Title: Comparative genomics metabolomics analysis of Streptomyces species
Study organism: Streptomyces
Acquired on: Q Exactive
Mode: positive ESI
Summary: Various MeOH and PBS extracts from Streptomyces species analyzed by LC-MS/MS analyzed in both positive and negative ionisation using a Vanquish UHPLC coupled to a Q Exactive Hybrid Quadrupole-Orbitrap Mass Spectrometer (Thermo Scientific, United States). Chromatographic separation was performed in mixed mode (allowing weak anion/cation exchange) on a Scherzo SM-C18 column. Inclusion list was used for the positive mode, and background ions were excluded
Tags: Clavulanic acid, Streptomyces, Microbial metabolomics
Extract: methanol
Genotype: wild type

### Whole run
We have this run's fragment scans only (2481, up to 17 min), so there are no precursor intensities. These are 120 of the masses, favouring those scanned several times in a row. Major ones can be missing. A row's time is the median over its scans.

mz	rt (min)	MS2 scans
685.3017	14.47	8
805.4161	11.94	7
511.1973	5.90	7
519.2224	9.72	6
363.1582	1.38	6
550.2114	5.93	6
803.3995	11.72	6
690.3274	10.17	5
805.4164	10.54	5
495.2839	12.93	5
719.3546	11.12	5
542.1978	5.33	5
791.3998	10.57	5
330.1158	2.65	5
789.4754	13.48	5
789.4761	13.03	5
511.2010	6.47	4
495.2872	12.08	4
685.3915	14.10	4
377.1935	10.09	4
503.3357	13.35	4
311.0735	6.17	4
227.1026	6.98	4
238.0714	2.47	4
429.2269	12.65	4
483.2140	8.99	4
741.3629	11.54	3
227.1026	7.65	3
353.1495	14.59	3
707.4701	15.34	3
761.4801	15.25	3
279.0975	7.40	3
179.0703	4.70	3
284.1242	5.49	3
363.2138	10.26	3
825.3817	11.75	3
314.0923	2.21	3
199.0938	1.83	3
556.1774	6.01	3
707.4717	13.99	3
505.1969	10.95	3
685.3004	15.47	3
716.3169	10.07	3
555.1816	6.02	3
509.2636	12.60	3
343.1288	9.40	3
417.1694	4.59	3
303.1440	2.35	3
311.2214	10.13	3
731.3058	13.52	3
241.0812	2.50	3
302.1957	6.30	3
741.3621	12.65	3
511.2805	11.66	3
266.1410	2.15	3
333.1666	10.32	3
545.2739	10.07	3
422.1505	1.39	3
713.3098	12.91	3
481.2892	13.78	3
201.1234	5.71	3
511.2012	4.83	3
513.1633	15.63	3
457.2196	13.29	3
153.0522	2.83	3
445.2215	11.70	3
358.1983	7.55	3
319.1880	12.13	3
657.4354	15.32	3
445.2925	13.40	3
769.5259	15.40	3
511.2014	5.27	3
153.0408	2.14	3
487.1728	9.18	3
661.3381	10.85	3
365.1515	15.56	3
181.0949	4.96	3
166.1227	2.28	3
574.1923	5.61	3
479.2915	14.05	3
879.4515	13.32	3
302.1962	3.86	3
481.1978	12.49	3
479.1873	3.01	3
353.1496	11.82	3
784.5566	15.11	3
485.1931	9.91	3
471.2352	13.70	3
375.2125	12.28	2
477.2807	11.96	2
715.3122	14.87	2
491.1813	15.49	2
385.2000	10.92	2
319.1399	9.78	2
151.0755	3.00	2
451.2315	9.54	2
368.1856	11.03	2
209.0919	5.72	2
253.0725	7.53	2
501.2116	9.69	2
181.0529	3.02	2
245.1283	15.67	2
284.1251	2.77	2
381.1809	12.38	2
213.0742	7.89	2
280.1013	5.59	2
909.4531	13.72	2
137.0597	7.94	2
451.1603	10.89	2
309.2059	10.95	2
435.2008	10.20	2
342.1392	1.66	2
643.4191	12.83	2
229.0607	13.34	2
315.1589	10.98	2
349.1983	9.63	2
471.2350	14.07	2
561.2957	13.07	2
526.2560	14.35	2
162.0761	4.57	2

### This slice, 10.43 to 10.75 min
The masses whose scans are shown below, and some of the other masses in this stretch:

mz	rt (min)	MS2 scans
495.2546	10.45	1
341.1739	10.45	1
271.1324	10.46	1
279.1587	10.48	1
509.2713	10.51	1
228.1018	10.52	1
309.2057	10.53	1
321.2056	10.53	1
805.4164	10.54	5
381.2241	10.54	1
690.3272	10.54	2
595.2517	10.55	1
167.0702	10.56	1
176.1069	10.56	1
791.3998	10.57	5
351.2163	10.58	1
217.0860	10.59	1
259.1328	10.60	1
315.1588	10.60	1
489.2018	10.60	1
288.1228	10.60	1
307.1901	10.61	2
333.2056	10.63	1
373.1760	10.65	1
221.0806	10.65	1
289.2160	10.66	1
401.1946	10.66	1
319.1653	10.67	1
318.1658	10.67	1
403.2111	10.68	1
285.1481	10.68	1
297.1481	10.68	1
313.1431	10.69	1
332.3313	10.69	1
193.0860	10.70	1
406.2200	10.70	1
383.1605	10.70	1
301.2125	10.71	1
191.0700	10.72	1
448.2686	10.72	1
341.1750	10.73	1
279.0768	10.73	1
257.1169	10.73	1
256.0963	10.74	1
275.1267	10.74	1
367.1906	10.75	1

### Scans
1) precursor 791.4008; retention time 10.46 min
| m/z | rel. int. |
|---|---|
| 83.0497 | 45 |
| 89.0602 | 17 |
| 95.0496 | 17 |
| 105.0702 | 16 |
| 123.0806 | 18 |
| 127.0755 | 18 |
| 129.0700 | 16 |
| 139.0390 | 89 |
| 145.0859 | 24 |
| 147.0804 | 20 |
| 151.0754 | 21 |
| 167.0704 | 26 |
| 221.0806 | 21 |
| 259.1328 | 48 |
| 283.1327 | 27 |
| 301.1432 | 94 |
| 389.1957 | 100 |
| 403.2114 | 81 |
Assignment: Fragments with one fitting formula: 147.0804 C10H11O+, 145.0859 C7H13O3+, 139.0390 C7H7O3+, 129.0700 C10H9+, 127.0755 C7H11O2+, 123.0806 C8H11O+, 105.0702 C8H9+, 95.0496 C6H7O+, 89.0602 C4H9O2+, 83.0497 C5H7O+.

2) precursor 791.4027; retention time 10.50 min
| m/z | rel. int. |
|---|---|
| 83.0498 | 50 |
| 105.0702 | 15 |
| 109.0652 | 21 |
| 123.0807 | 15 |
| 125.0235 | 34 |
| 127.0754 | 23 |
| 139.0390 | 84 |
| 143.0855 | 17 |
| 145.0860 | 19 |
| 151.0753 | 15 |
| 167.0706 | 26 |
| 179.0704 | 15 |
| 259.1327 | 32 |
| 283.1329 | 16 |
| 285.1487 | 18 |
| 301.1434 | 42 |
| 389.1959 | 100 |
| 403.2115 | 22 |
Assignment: Fragments with one fitting formula: 167.0706 C9H11O3+, 145.0860 C7H13O3+, 143.0855 C11H11+, 139.0390 C7H7O3+, 127.0754 C7H11O2+, 125.0235 C6H5O3+, 123.0807 C8H11O+, 109.0652 C7H9O+, 105.0702 C8H9+, 83.0498 C5H7O+.

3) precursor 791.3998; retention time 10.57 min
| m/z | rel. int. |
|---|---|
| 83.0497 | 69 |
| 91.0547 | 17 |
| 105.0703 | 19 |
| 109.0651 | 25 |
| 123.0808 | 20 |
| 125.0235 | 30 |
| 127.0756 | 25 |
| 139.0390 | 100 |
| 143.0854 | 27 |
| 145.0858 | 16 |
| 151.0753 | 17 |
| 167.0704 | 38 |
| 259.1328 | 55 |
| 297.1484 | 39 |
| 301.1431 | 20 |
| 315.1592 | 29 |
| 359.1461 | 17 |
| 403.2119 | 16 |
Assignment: Fragments with one fitting formula: 145.0858 C7H13O3+, 143.0854 C11H11+, 139.0390 C7H7O3+, 127.0756 C7H11O2+, 125.0235 C6H5O3+, 123.0808 C8H11O+, 109.0651 C7H9O+, 105.0703 C8H9+, 91.0547 C7H7+, 83.0497 C5H7O+.

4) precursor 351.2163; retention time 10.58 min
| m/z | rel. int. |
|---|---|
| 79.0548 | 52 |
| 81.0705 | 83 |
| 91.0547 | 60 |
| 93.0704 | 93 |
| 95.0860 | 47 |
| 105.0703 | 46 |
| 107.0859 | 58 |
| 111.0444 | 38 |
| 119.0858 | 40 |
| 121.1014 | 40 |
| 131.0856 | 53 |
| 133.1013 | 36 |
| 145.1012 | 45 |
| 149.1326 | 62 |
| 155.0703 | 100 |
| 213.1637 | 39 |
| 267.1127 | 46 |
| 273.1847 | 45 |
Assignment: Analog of Oxandrolone (CC12COC(=O)CC1CCC1C2CCC2(C)C1CCC2(C)O); mass difference +43.9898, +CO2. (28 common, 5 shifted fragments) So [M+H]+ of C20H30O5. The formula is firmer than the structure.
Peak assignments: m/z 273.1847 C18H25O2+ (C2H6O3 lost) | m/z 213.1637 C16H21+ (C4H10O5 lost) | m/z 155.0703 C8H11O3+ (C12H20O2 lost) | m/z 149.1326 C11H17+ | m/z 145.1012 C11H13+ | m/z 133.1013 C10H13+ | m/z 131.0856 C10H11+ | m/z 121.1014 C9H13+ | m/z 119.0858 C9H11+ | m/z 111.0444 C6H7O2+ | m/z 107.0859 C8H11+ | m/z 105.0703 C8H9+ | m/z 95.0860 C7H11+ | m/z 93.0704 C7H9+ | m/z 91.0547 C7H7+ | m/z 81.0705 C6H9+ | m/z 79.0548 C6H7+

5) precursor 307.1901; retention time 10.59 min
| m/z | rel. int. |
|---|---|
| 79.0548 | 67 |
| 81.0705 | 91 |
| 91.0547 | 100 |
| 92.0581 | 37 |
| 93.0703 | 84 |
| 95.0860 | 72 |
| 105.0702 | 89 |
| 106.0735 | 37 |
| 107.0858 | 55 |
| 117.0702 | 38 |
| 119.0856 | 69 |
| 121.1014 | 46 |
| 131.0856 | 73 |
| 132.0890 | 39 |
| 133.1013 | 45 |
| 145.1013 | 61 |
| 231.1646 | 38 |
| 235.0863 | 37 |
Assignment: Ion C18H27O4+, likely [M+H]+ of C18H26O4; structure open.
Structure candidates for C18H26O4 [M+H]+, most likely first: COC(=O)C1CC2C(=CCC3C(C)(C)CCCC23C)C(=O)O1, p=6% | not listed, p=94%
Peak assignments: m/z 145.1013 C11H13+ (C7H14O4 lost) | m/z 133.1013 C10H13+ (C8H14O4 lost) | m/z 131.0856 C10H11+ (C8H16O4 lost) | m/z 121.1014 C9H13+ (C9H14O4 lost) | m/z 119.0856 C9H11+ (C9H16O4 lost) | m/z 117.0702 C9H9+ (C9H18O4 lost) | m/z 107.0858 C8H11+ | m/z 105.0702 C8H9+ | m/z 95.0860 C7H11+ | m/z 93.0703 C7H9+ | m/z 91.0547 C7H7+ | m/z 81.0705 C6H9+ | m/z 79.0548 C6H7+

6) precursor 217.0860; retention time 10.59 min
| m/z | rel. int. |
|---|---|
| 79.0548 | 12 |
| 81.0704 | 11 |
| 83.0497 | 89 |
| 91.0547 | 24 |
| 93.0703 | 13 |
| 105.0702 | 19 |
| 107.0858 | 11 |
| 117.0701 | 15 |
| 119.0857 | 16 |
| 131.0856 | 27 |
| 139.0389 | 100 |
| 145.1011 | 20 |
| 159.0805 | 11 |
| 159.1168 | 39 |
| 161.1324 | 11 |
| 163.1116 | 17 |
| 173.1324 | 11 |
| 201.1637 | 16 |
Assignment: Ion C13H13O3+, likely [M+H]+ of C13H12O3; structure open. This scan alone may not settle the call.
Peak assignments: m/z 159.0805 C11H11O+ (C2H2O2 lost) | m/z 145.1011 C11H13+ (C2O3 lost) | m/z 139.0389 C7H7O3+ (C6H6 lost) | m/z 131.0856 C10H11+ (C3H2O3 lost) | m/z 119.0857 C9H11+ (C4H2O3 lost) | m/z 117.0701 C9H9+ (C4H4O3 lost) | m/z 105.0702 C8H9+ (C5H4O3 lost) | m/z 93.0703 C7H9+ (C6H4O3 lost) | m/z 91.0547 C7H7+ (C6H6O3 lost) | m/z 83.0497 C5H7O+ (C8H6O2 lost) | m/z 81.0704 C6H9+ (C7H4O3 lost) | m/z 79.0548 C6H7+ (C7H6O3 lost)

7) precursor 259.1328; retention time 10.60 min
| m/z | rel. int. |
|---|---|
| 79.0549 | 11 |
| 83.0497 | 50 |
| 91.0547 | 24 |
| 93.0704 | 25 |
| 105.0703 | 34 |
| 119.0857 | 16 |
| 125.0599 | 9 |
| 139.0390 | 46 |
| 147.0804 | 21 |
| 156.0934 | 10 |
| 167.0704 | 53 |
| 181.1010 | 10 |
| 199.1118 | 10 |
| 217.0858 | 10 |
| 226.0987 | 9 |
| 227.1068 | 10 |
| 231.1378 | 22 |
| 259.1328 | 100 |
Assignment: The ion is C16H19O3+.
Peak assignments: m/z 259.1328 C16H19O3+ (precursor) | m/z 231.1378 C15H19O2+ (CO lost) | m/z 227.1068 C15H15O2+ (CH4O lost) | m/z 226.0987 C15H14O2+• | m/z 217.0858 C13H13O3+ (C3H6 lost) | m/z 199.1118 C14H15O+ (C2H4O2 lost) | m/z 181.1010 C14H13+ (C2H6O3 lost) | m/z 167.0704 C9H11O3+ (C7H8 lost) | m/z 156.0934 C12H12+• | m/z 147.0804 C10H11O+ (C6H8O2 lost) | m/z 139.0390 C7H7O3+ (C9H12 lost) | m/z 125.0599 C7H9O2+ (C9H10O lost) | m/z 119.0857 C9H11+ (C7H8O3 lost) | m/z 105.0703 C8H9+ (C8H10O3 lost) | m/z 93.0704 C7H9+ (C9H10O3 lost) | m/z 91.0547 C7H7+ (C9H12O3 lost) | m/z 83.0497 C5H7O+ (C11H12O2 lost) | m/z 79.0549 C6H7+ (C10H12O3 lost)

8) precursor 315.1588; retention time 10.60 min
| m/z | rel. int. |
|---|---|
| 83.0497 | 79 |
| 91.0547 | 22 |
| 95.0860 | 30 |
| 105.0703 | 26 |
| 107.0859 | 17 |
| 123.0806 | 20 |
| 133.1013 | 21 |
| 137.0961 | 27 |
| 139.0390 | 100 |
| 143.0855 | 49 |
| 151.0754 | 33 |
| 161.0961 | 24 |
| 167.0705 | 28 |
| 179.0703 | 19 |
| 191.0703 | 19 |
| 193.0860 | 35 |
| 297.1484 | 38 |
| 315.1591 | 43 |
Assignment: The ion is C19H23O4+.
Peak assignments: m/z 315.1591 C19H23O4+ (precursor) | m/z 297.1484 C19H21O3+ (H2O lost) | m/z 193.0860 C11H13O3+ (C8H10O lost) | m/z 191.0703 C11H11O3+ (C8H12O lost) | m/z 179.0703 C10H11O3+ (C9H12O lost) | m/z 167.0705 C9H11O3+ (C10H12O lost) | m/z 161.0961 C11H13O+ (C8H10O3 lost) | m/z 151.0754 C9H11O2+ (C10H12O2 lost) | m/z 143.0855 C11H11+ (C8H12O4 lost) | m/z 139.0390 C7H7O3+ (C12H16O lost) | m/z 137.0961 C9H13O+ (C10H10O3 lost) | m/z 133.1013 C10H13+ (C9H10O4 lost) | m/z 123.0806 C8H11O+ (C11H12O3 lost) | m/z 107.0859 C8H11+ | m/z 105.0703 C8H9+ | m/z 95.0860 C7H11+ | m/z 91.0547 C7H7+ | m/z 83.0497 C5H7O+

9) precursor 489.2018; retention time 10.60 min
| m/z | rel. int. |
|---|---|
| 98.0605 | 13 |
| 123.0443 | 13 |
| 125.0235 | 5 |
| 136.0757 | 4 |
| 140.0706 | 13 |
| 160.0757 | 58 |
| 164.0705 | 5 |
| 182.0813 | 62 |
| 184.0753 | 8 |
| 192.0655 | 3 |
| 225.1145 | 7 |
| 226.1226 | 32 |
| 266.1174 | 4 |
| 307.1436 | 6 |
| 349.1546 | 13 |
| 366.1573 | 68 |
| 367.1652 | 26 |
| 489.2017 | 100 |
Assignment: Ion C28H29N2O6+, likely [M+H]+ of C28H28N2O6; structure open. This scan alone may not settle the call.
Peak assignments: m/z 489.2017 C28H29N2O6+ (precursor) | m/z 367.1652 C21H23N2O4+ (C7H6O2 lost) | m/z 366.1573 C21H22N2O4+• | m/z 349.1546 C21H21N2O3+ (C7H8O3 lost) | m/z 307.1436 C19H19N2O2+ (C9H10O4 lost) | m/z 266.1174 C17H16NO2+ | m/z 226.1226 C15H16NO+ | m/z 225.1145 C15H15NO+• | m/z 192.0655 C10H10NO3+ | m/z 184.0753 C12H10NO+ | m/z 182.0813 C9H12NO3+ | m/z 164.0705 C9H10NO2+ | m/z 160.0757 C10H10NO+ | m/z 140.0706 C7H10NO2+ | m/z 136.0757 C8H10NO+ | m/z 125.0235 C6H5O3+ | m/z 123.0443 C7H7O2+ | m/z 98.0605 C5H8NO+

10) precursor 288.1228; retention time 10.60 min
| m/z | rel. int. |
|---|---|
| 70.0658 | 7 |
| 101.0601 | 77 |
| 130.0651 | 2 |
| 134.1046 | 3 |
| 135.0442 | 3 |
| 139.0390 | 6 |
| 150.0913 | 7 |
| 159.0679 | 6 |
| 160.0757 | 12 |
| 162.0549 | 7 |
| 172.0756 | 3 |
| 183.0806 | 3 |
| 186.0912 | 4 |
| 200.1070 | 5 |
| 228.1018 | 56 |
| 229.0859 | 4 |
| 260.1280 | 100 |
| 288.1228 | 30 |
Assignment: The ion is C16H18NO4+.
Peak assignments: m/z 288.1228 C16H18NO4+ (precursor) | m/z 260.1280 C15H18NO3+ (CO lost) | m/z 229.0859 C14H13O3+ (C2H5NO lost) | m/z 228.1018 C14H14NO2+ (C2H4O2 lost) | m/z 200.1070 C13H14NO+ (C3H4O3 lost) | m/z 162.0549 C9H8NO2+ (C7H10O2 lost) | m/z 160.0757 C10H10NO+ (C6H8O3 lost) | m/z 150.0913 C9H12NO+ (C7H6O3 lost) | m/z 139.0390 C7H7O3+ (C9H11NO lost) | m/z 101.0601 C5H9O2+ (C11H9NO2 lost) | m/z 70.0658 C4H8N+

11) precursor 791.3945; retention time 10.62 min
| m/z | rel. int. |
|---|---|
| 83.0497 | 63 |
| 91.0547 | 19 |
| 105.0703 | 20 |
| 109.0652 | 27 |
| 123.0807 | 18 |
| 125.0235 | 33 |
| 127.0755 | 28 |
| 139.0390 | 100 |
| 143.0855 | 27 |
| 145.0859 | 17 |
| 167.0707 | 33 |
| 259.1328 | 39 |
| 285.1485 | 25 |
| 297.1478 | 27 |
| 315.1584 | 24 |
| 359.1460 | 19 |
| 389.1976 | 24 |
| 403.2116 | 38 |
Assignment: Fragments with one fitting formula: 167.0707 C9H11O3+, 145.0859 C7H13O3+, 143.0855 C11H11+, 139.0390 C7H7O3+, 127.0755 C7H11O2+, 125.0235 C6H5O3+, 123.0807 C8H11O+, 109.0652 C7H9O+, 105.0703 C8H9+, 91.0547 C7H7+, 83.0497 C5H7O+.

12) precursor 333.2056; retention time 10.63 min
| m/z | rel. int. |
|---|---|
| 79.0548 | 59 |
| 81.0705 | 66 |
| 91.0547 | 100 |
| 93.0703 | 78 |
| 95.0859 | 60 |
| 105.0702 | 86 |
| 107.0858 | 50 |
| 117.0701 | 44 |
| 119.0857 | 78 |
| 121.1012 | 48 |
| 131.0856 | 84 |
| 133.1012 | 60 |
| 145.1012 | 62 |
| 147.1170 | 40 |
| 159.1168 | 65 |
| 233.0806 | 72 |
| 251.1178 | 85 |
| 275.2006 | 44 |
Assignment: Elutes with scan 4, and together they fit one molecule, C20H30O5, as [M+H]+ there and [M+H-H2O]+ here. The ion is then C20H29O4+.
Peak assignments: m/z 275.2006 C18H27O2+ (C2H2O2 lost) | m/z 233.0806 C13H13O4+ (C7H16 lost) | m/z 159.1168 C12H15+ (C8H14O4 lost) | m/z 147.1170 C11H15+ (C9H14O4 lost) | m/z 145.1012 C11H13+ (C9H16O4 lost) | m/z 133.1012 C10H13+ | m/z 131.0856 C10H11+ | m/z 121.1012 C9H13+ | m/z 119.0857 C9H11+ | m/z 117.0701 C9H9+ | m/z 107.0858 C8H11+ | m/z 105.0702 C8H9+ | m/z 95.0859 C7H11+ | m/z 93.0703 C7H9+ | m/z 91.0547 C7H7+ | m/z 81.0705 C6H9+ | m/z 79.0548 C6H7+

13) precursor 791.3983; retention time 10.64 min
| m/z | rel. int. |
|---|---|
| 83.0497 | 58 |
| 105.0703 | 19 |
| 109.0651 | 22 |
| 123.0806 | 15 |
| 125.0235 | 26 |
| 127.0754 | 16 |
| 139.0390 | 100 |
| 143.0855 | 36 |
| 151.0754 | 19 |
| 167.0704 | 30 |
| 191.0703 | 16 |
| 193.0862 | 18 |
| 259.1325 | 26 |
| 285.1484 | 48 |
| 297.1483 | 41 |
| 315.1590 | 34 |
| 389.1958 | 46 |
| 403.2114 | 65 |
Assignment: Fragments with one fitting formula: 143.0855 C11H11+, 139.0390 C7H7O3+, 127.0754 C7H11O2+, 125.0235 C6H5O3+, 123.0806 C8H11O+, 109.0651 C7H9O+, 105.0703 C8H9+, 83.0497 C5H7O+.

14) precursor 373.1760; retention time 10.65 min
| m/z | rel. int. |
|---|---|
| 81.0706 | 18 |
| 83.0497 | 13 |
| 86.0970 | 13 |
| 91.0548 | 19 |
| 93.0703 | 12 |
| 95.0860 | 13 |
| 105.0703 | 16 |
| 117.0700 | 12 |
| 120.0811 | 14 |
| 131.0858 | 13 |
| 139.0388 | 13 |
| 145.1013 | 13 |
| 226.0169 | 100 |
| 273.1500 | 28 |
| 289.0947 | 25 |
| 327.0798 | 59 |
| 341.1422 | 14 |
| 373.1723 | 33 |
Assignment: Fragments with one fitting formula: 145.1013 C11H13+, 139.0388 C7H7O3+, 131.0858 C10H11+, 120.0811 C8H10N+, 117.0700 C9H9+, 105.0703 C8H9+, 95.0860 C7H11+, 93.0703 C7H9+, 91.0548 C7H7+, 86.0970 C5H12N+, 83.0497 C5H7O+.

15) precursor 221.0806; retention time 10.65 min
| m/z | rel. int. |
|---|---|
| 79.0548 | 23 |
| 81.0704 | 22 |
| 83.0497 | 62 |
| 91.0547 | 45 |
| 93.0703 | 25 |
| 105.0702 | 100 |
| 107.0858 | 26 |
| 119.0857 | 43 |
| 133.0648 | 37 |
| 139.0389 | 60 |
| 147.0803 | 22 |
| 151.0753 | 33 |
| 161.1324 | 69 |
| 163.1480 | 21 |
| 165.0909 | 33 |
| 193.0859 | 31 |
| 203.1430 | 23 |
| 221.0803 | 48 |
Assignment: The ion is C12H13O4+.
Peak assignments: m/z 221.0803 C12H13O4+ (precursor) | m/z 193.0859 C11H13O3+ (CO lost) | m/z 165.0909 C10H13O2+ (C2O2 lost) | m/z 151.0753 C9H11O2+ (C3H2O2 lost) | m/z 147.0803 C10H11O+ (C2H2O3 lost) | m/z 139.0389 C7H7O3+ (C5H6O lost) | m/z 133.0648 C9H9O+ (C3H4O3 lost) | m/z 119.0857 C9H11+ (C3H2O4 lost) | m/z 107.0858 C8H11+ (C4H2O4 lost) | m/z 105.0702 C8H9+ (C4H4O4 lost) | m/z 93.0703 C7H9+ (C5H4O4 lost) | m/z 91.0547 C7H7+ (C5H6O4 lost) | m/z 83.0497 C5H7O+ (C7H6O3 lost) | m/z 81.0704 C6H9+ (C6H4O4 lost) | m/z 79.0548 C6H7+ (C6H6O4 lost)

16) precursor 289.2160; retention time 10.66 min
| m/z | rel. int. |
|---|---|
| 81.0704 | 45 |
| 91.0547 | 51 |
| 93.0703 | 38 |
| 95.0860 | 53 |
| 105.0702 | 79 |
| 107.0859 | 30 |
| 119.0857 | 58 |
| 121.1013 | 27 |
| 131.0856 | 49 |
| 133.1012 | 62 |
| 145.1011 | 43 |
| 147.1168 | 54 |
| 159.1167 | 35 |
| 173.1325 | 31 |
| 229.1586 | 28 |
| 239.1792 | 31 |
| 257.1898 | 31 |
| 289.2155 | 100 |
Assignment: The ion is C19H29O2+.
Peak assignments: m/z 289.2155 C19H29O2+ (precursor) | m/z 257.1898 C18H25O+ (CH4O lost) | m/z 239.1792 C18H23+ | m/z 229.1586 C16H21O+ (C3H8O lost) | m/z 173.1325 C13H17+ (C6H12O2 lost) | m/z 159.1167 C12H15+ (C7H14O2 lost) | m/z 147.1168 C11H15+ (C8H14O2 lost) | m/z 145.1011 C11H13+ (C8H16O2 lost) | m/z 133.1012 C10H13+ (C9H16O2 lost) | m/z 131.0856 C10H11+ (C9H18O2 lost) | m/z 121.1013 C9H13+ (C10H16O2 lost) | m/z 119.0857 C9H11+ (C10H18O2 lost) | m/z 107.0859 C8H11+ (C11H18O2 lost) | m/z 105.0702 C8H9+ (C11H20O2 lost) | m/z 95.0860 C7H11+ (C12H18O2 lost) | m/z 93.0703 C7H9+ (C12H20O2 lost) | m/z 91.0547 C7H7+ (C12H22O2 lost) | m/z 81.0704 C6H9+

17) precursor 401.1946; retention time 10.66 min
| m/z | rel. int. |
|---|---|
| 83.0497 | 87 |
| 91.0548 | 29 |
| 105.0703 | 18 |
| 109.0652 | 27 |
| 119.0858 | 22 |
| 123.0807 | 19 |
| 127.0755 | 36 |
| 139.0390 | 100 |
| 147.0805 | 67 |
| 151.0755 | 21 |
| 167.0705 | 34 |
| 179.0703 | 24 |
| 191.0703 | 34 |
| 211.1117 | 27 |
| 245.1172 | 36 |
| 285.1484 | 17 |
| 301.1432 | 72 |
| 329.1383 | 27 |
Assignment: Ion C23H29O6+, likely [M+H]+ of C23H28O6; structure open.
Peak assignments: m/z 329.1383 C19H21O5+ (C4H8O lost) | m/z 301.1432 C18H21O4+ (C5H8O2 lost) | m/z 285.1484 C18H21O3+ (C5H8O3 lost) | m/z 245.1172 C15H17O3+ (C8H12O3 lost) | m/z 211.1117 C15H15O+ (C8H14O5 lost) | m/z 191.0703 C11H11O3+ | m/z 179.0703 C10H11O3+ | m/z 167.0705 C9H11O3+ | m/z 151.0755 C9H11O2+ | m/z 147.0805 C10H11O+ | m/z 139.0390 C7H7O3+ | m/z 127.0755 C7H11O2+ | m/z 123.0807 C8H11O+ | m/z 119.0858 C9H11+ | m/z 109.0652 C7H9O+ | m/z 105.0703 C8H9+ | m/z 91.0548 C7H7+ | m/z 83.0497 C5H7O+

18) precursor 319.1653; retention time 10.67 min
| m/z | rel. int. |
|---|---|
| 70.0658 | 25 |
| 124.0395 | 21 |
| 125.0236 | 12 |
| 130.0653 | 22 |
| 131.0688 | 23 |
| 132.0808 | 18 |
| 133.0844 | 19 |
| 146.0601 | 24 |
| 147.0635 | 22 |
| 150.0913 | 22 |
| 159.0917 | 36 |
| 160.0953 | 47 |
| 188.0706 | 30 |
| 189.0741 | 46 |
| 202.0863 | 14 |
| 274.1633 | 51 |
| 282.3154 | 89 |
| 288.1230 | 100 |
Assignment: Ion formula probably C17H23N2O4+.
Structure candidates for C17H22N2O4 [M+H]+, most likely first: 2-(6-hydroxyhexanoylamino)-3-(1H-indol-3-yl)propanoic acid, O=C(CCCCCO)NC(Cc1c[nH]c2ccccc12)C(=O)O, p=14% | COC(=O)C(N)Cc1cn(C(=O)OC(C)(C)C)c2ccccc12, p=7% | not listed, p=79%
Peak assignments: m/z 288.1230 C16H18NO4+ (CH5N lost) | m/z 202.0863 C12H12NO2+ (C5H11NO2 lost) | m/z 188.0706 C11H10NO2+ (C6H13NO2 lost) | m/z 159.0917 C10H11N2+ (C7H12O4 lost) | m/z 150.0913 C9H12NO+ (C8H11NO3 lost) | m/z 146.0601 C9H8NO+ (C8H15NO3 lost) | m/z 132.0808 C9H10N+ (C8H13NO4 lost) | m/z 130.0653 C9H8N+ (C8H15NO4 lost) | m/z 125.0236 C6H5O3+ (C11H18N2O lost) | m/z 124.0395 C6H6NO2+ (C11H17NO2 lost) | m/z 70.0658 C4H8N+

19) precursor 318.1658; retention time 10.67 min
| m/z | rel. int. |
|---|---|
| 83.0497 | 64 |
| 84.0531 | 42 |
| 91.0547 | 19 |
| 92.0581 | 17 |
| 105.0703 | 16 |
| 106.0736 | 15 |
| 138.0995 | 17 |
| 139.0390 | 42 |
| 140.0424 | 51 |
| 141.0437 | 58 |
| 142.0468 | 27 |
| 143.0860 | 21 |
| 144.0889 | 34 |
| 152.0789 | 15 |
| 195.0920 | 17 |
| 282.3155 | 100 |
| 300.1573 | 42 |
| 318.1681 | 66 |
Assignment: Fragments with one fitting formula: 143.0860 C11H11+, 139.0390 C7H7O3+, 105.0703 C8H9+, 91.0547 C7H7+, 83.0497 C5H7O+.

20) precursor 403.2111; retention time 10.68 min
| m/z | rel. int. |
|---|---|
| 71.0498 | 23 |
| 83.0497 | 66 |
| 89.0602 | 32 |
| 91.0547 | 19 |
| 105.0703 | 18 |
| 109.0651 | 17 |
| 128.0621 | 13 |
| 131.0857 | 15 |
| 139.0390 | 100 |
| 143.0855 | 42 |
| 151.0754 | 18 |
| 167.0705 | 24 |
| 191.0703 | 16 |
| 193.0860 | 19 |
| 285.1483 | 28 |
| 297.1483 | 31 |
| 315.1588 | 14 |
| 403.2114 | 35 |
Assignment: Putatively Citreoviridin (C23H30O6, [M+H]+): C1(C)(O)C(C)OC(C)(C=C(C)C=CC=CC=Cc2oc(=O)cc(OC)c2C)C1O The isomer Citreoviridin 1b (COc1cc(C=CC=CC=CC(C)=CC2(C)OC(C)C(C)(O)C2O)oc(=O)c1C) fits about as well. Class: Pyrans.
Peak assignments: m/z 403.2114 C23H31O6+ (precursor) | m/z 315.1588 C19H23O4+ (C4H8O2 lost) | m/z 297.1483 C19H21O3+ (C4H10O3 lost) | m/z 285.1483 C18H21O3+ (C5H10O3 lost) | m/z 193.0860 C11H13O3+ | m/z 191.0703 C11H11O3+ | m/z 167.0705 C9H11O3+ | m/z 151.0754 C9H11O2+ | m/z 143.0855 C11H11+ | m/z 139.0390 C7H7O3+ | m/z 131.0857 C10H11+ | m/z 128.0621 C10H8+• | m/z 109.0651 C7H9O+ | m/z 105.0703 C8H9+ | m/z 91.0547 C7H7+ | m/z 83.0497 C5H7O+ | m/z 71.0498 C4H7O+

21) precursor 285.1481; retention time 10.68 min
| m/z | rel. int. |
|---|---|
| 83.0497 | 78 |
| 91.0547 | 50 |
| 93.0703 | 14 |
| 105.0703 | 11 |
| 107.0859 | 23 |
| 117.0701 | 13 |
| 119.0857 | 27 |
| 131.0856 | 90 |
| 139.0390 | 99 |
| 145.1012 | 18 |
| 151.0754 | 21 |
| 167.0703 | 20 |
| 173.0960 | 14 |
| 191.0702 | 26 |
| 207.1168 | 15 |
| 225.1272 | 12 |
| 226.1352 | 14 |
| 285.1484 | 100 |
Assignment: The ion is C18H21O3+. Possibly formed in the source.
Peak assignments: m/z 285.1484 C18H21O3+ (precursor) | m/z 226.1352 C16H18O+• | m/z 225.1272 C16H17O+ (C2H4O2 lost) | m/z 207.1168 C16H15+ (C2H6O3 lost) | m/z 191.0702 C11H11O3+ (C7H10 lost) | m/z 173.0960 C12H13O+ (C6H8O2 lost) | m/z 167.0703 C9H11O3+ (C9H10 lost) | m/z 151.0754 C9H11O2+ (C9H10O lost) | m/z 145.1012 C11H13+ (C7H8O3 lost) | m/z 139.0390 C7H7O3+ (C11H14 lost) | m/z 131.0856 C10H11+ (C8H10O3 lost) | m/z 119.0857 C9H11+ (C9H10O3 lost) | m/z 117.0701 C9H9+ (C9H12O3 lost) | m/z 107.0859 C8H11+ (C10H10O3 lost) | m/z 105.0703 C8H9+ (C10H12O3 lost) | m/z 93.0703 C7H9+ (C11H12O3 lost) | m/z 91.0547 C7H7+ (C11H14O3 lost) | m/z 83.0497 C5H7O+

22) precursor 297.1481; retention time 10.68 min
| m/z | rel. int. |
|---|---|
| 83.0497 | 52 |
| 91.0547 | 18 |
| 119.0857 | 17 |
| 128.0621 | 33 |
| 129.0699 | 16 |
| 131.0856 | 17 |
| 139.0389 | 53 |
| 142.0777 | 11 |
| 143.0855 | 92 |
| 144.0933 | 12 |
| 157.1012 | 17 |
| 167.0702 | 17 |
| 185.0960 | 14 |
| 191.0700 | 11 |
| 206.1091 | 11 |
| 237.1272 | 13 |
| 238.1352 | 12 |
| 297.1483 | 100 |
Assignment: The ion is C19H21O3+.
Peak assignments: m/z 297.1483 C19H21O3+ (precursor) | m/z 238.1352 C17H18O+• | m/z 237.1272 C17H17O+ (C2H4O2 lost) | m/z 206.1091 C16H14+• | m/z 191.0700 C11H11O3+ (C8H10 lost) | m/z 185.0960 C13H13O+ (C6H8O2 lost) | m/z 167.0702 C9H11O3+ (C10H10 lost) | m/z 157.1012 C12H13+ (C7H8O3 lost) | m/z 144.0933 C11H12+• | m/z 143.0855 C11H11+ (C8H10O3 lost) | m/z 142.0777 C11H10+• | m/z 139.0389 C7H7O3+ (C12H14 lost) | m/z 131.0856 C10H11+ (C9H10O3 lost) | m/z 129.0699 C10H9+ (C9H12O3 lost) | m/z 128.0621 C10H8+• | m/z 119.0857 C9H11+ (C10H10O3 lost) | m/z 91.0547 C7H7+ | m/z 83.0497 C5H7O+

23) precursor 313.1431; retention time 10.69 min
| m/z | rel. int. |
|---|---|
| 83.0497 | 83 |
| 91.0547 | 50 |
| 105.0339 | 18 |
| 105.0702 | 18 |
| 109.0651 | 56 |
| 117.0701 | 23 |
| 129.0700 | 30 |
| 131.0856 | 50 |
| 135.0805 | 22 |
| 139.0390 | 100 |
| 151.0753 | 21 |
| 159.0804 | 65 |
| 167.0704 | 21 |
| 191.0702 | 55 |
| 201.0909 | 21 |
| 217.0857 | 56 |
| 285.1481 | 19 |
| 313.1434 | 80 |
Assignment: The ion is C19H21O4+. Class: Pyrans.
Peak assignments: m/z 313.1434 C19H21O4+ (precursor) | m/z 285.1481 C18H21O3+ (CO lost) | m/z 217.0857 C13H13O3+ (C6H8O lost) | m/z 201.0909 C13H13O2+ (C6H8O2 lost) | m/z 191.0702 C11H11O3+ (C8H10O lost) | m/z 167.0704 C9H11O3+ (C10H10O lost) | m/z 159.0804 C11H11O+ (C8H10O3 lost) | m/z 151.0753 C9H11O2+ (C10H10O2 lost) | m/z 139.0390 C7H7O3+ (C12H14O lost) | m/z 135.0805 C9H11O+ (C10H10O3 lost) | m/z 131.0856 C10H11+ (C9H10O4 lost) | m/z 129.0700 C10H9+ (C9H12O4 lost) | m/z 117.0701 C9H9+ (C10H12O4 lost) | m/z 109.0651 C7H9O+ | m/z 105.0702 C8H9+ | m/z 105.0339 C7H5O+ | m/z 91.0547 C7H7+ | m/z 83.0497 C5H7O+

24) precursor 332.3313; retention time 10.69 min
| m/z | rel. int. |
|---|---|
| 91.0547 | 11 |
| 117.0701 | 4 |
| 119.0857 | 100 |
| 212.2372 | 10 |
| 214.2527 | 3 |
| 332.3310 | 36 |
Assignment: The ion is C23H42N+. Class: Benzene and substituted derivatives.
Peak assignments: m/z 332.3310 C23H42N+ (precursor) | m/z 212.2372 C14H30N+ (C9H12 lost) | m/z 119.0857 C9H11+ | m/z 117.0701 C9H9+ | m/z 91.0547 C7H7+

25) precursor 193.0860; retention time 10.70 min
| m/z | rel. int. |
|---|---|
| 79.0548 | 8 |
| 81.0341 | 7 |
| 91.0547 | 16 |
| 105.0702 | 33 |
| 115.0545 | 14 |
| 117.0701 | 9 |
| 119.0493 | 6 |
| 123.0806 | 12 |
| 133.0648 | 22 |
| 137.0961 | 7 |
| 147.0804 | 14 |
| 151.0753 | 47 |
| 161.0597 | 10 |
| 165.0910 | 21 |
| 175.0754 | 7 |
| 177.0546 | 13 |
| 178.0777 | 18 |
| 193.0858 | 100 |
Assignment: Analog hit: 7,8-dihydroxy-3,5,7-trimethyl-8H-isochromen-6-one | CC1=CC2=C(C)C(=O)C(C)(O)C(O)C2=CO1 | [M+H-H2O]+ | delta -12.0000 | -C. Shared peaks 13, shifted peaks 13. Ion formula C11H13O3+. The formula is firmer than the structure.
Peak assignments: m/z 193.0858 C11H13O3+ (precursor) | m/z 175.0754 C11H11O2+ (H2O lost) | m/z 165.0910 C10H13O2+ (CO lost) | m/z 161.0597 C10H9O2+ (CH4O lost) | m/z 151.0753 C9H11O2+ (C2H2O lost) | m/z 147.0804 C10H11O+ (CH2O2 lost) | m/z 137.0961 C9H13O+ (C2O2 lost) | m/z 133.0648 C9H9O+ (C2H4O2 lost) | m/z 123.0806 C8H11O+ (C3H2O2 lost) | m/z 119.0493 C8H7O+ (C3H6O2 lost) | m/z 117.0701 C9H9+ (C2H4O3 lost) | m/z 115.0545 C9H7+ (C2H6O3 lost) | m/z 105.0702 C8H9+ (C3H4O3 lost) | m/z 91.0547 C7H7+ (C4H6O3 lost) | m/z 79.0548 C6H7+ (C5H6O3 lost)

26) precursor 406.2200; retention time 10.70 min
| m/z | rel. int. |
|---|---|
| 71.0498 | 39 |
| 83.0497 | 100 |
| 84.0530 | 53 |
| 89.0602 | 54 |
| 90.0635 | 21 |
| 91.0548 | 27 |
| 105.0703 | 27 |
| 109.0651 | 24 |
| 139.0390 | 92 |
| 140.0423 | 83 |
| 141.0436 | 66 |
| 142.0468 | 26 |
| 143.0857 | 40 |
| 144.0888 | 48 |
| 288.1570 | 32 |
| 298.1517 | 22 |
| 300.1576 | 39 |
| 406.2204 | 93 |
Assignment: Fragments with one fitting formula: 143.0857 C11H11+, 139.0390 C7H7O3+, 109.0651 C7H9O+, 105.0703 C8H9+, 91.0548 C7H7+, 89.0602 C4H9O2+, 83.0497 C5H7O+.

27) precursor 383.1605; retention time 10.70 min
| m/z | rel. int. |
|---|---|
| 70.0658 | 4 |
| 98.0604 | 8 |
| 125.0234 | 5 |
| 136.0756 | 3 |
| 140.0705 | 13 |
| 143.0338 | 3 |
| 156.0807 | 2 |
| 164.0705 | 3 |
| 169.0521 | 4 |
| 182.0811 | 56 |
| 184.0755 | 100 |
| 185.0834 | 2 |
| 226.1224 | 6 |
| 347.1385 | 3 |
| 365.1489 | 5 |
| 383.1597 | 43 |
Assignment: Ion C21H23N2O5+; neutral C21H22N2O5, RDBE 12; structure open.
Peak assignments: m/z 383.1597 C21H23N2O5+ (precursor) | m/z 226.1224 C15H16NO+ (C6H7NO4 lost) | m/z 184.0755 C12H10NO+ (C9H13NO4 lost) | m/z 182.0811 C9H12NO3+ | m/z 140.0705 C7H10NO2+ | m/z 125.0234 C6H5O3+ | m/z 98.0604 C5H8NO+ | m/z 70.0658 C4H8N+

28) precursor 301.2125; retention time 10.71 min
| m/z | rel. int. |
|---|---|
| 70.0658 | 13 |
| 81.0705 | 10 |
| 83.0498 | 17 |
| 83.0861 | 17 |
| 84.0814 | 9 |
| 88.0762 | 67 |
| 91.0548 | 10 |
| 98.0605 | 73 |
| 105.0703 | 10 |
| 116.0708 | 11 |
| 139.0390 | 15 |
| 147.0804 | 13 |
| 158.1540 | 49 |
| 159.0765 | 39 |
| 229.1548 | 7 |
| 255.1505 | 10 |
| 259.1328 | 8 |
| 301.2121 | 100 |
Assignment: Formula candidates: C15H29N2O4+, score 0.36. Fragments with one fitting formula: 159.0765 C6H11N2O3+, 158.1540 C9H20NO+, 116.0708 C5H10NO2+, 105.0703 C8H9+, 98.0605 C5H8NO+, 91.0548 C7H7+, 88.0762 C4H10NO+, 84.0814 C5H10N+, 83.0861 C6H11+, 83.0498 C5H7O+.

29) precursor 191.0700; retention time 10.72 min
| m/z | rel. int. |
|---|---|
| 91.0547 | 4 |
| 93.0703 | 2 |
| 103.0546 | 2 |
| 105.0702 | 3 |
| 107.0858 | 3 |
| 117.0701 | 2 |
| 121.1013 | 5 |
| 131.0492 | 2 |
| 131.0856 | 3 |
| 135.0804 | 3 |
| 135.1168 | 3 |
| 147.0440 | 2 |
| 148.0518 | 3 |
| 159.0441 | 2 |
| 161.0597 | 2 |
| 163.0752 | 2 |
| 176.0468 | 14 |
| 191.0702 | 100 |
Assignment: Ion C11H11O3+, likely [M+H]+ of C11H10O3; structure open.
Peak assignments: m/z 191.0702 C11H11O3+ (precursor) | m/z 176.0468 C10H8O3+• | m/z 163.0752 C10H11O2+ (CO lost) | m/z 161.0597 C10H9O2+ (CH2O lost) | m/z 159.0441 C10H7O2+ (CH4O lost) | m/z 148.0518 C9H8O2+• | m/z 147.0440 C9H7O2+ (C2H4O lost) | m/z 135.0804 C9H11O+ (C2O2 lost) | m/z 131.0492 C9H7O+ (C2H4O2 lost) | m/z 117.0701 C9H9+ (C2H2O3 lost) | m/z 107.0858 C8H11+ (C3O3 lost) | m/z 105.0702 C8H9+ (C3H2O3 lost) | m/z 103.0546 C8H7+ (C3H4O3 lost) | m/z 93.0703 C7H9+ (C4H2O3 lost) | m/z 91.0547 C7H7+ (C4H4O3 lost)

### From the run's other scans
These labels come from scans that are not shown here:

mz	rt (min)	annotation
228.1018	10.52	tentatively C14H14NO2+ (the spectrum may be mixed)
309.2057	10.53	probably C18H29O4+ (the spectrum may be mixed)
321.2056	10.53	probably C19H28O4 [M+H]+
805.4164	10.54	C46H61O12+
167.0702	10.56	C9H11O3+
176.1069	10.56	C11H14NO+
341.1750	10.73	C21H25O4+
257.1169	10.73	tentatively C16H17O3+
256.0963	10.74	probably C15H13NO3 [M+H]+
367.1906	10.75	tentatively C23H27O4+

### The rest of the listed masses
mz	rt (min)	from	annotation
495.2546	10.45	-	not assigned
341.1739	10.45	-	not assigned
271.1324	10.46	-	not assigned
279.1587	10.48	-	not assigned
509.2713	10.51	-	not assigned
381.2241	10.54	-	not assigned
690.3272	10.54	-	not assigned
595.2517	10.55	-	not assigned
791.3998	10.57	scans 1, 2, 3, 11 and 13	not assigned
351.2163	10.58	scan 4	probably C20H30O5 [M+H]+
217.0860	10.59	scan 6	probably C13H12O3 [M+H]+
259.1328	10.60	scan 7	C16H19O3+
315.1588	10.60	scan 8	C19H23O4+
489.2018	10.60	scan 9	probably C28H28N2O6 [M+H]+
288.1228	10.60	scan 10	C16H18NO4+
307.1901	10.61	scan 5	probably C18H26O4 [M+H]+
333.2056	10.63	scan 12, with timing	probably [M+H-H2O]+ of the molecule that gives 351.2163 (C20H30O5)
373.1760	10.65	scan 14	not assigned
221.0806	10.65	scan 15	C12H13O4+
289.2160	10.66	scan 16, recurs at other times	C19H29O2+ (perhaps background, or a peak's tail)
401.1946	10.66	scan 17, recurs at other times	probably C23H28O6 [M+H]+ (perhaps background, or a peak's tail)
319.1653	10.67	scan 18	tentatively C17H23N2O4+
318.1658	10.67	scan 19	not assigned
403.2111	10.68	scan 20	putatively Citreoviridin or an isomer, C23H30O6 [M+H]+
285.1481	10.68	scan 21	C18H21O3+
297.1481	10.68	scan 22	C19H21O3+
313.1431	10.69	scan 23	C19H21O4+
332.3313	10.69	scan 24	C23H42N+
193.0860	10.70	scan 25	C11H13O3+
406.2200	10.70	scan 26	not assigned
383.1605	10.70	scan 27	C21H23N2O5+
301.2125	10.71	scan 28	not assigned
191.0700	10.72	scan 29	probably C11H10O3 [M+H]+
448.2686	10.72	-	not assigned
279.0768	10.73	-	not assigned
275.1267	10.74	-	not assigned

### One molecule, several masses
- At 10.58 min, 2 masses probably come from one molecule, C20H30O5: 351.2163 [M+H]+ and 333.2056 [M+H-H2O]+.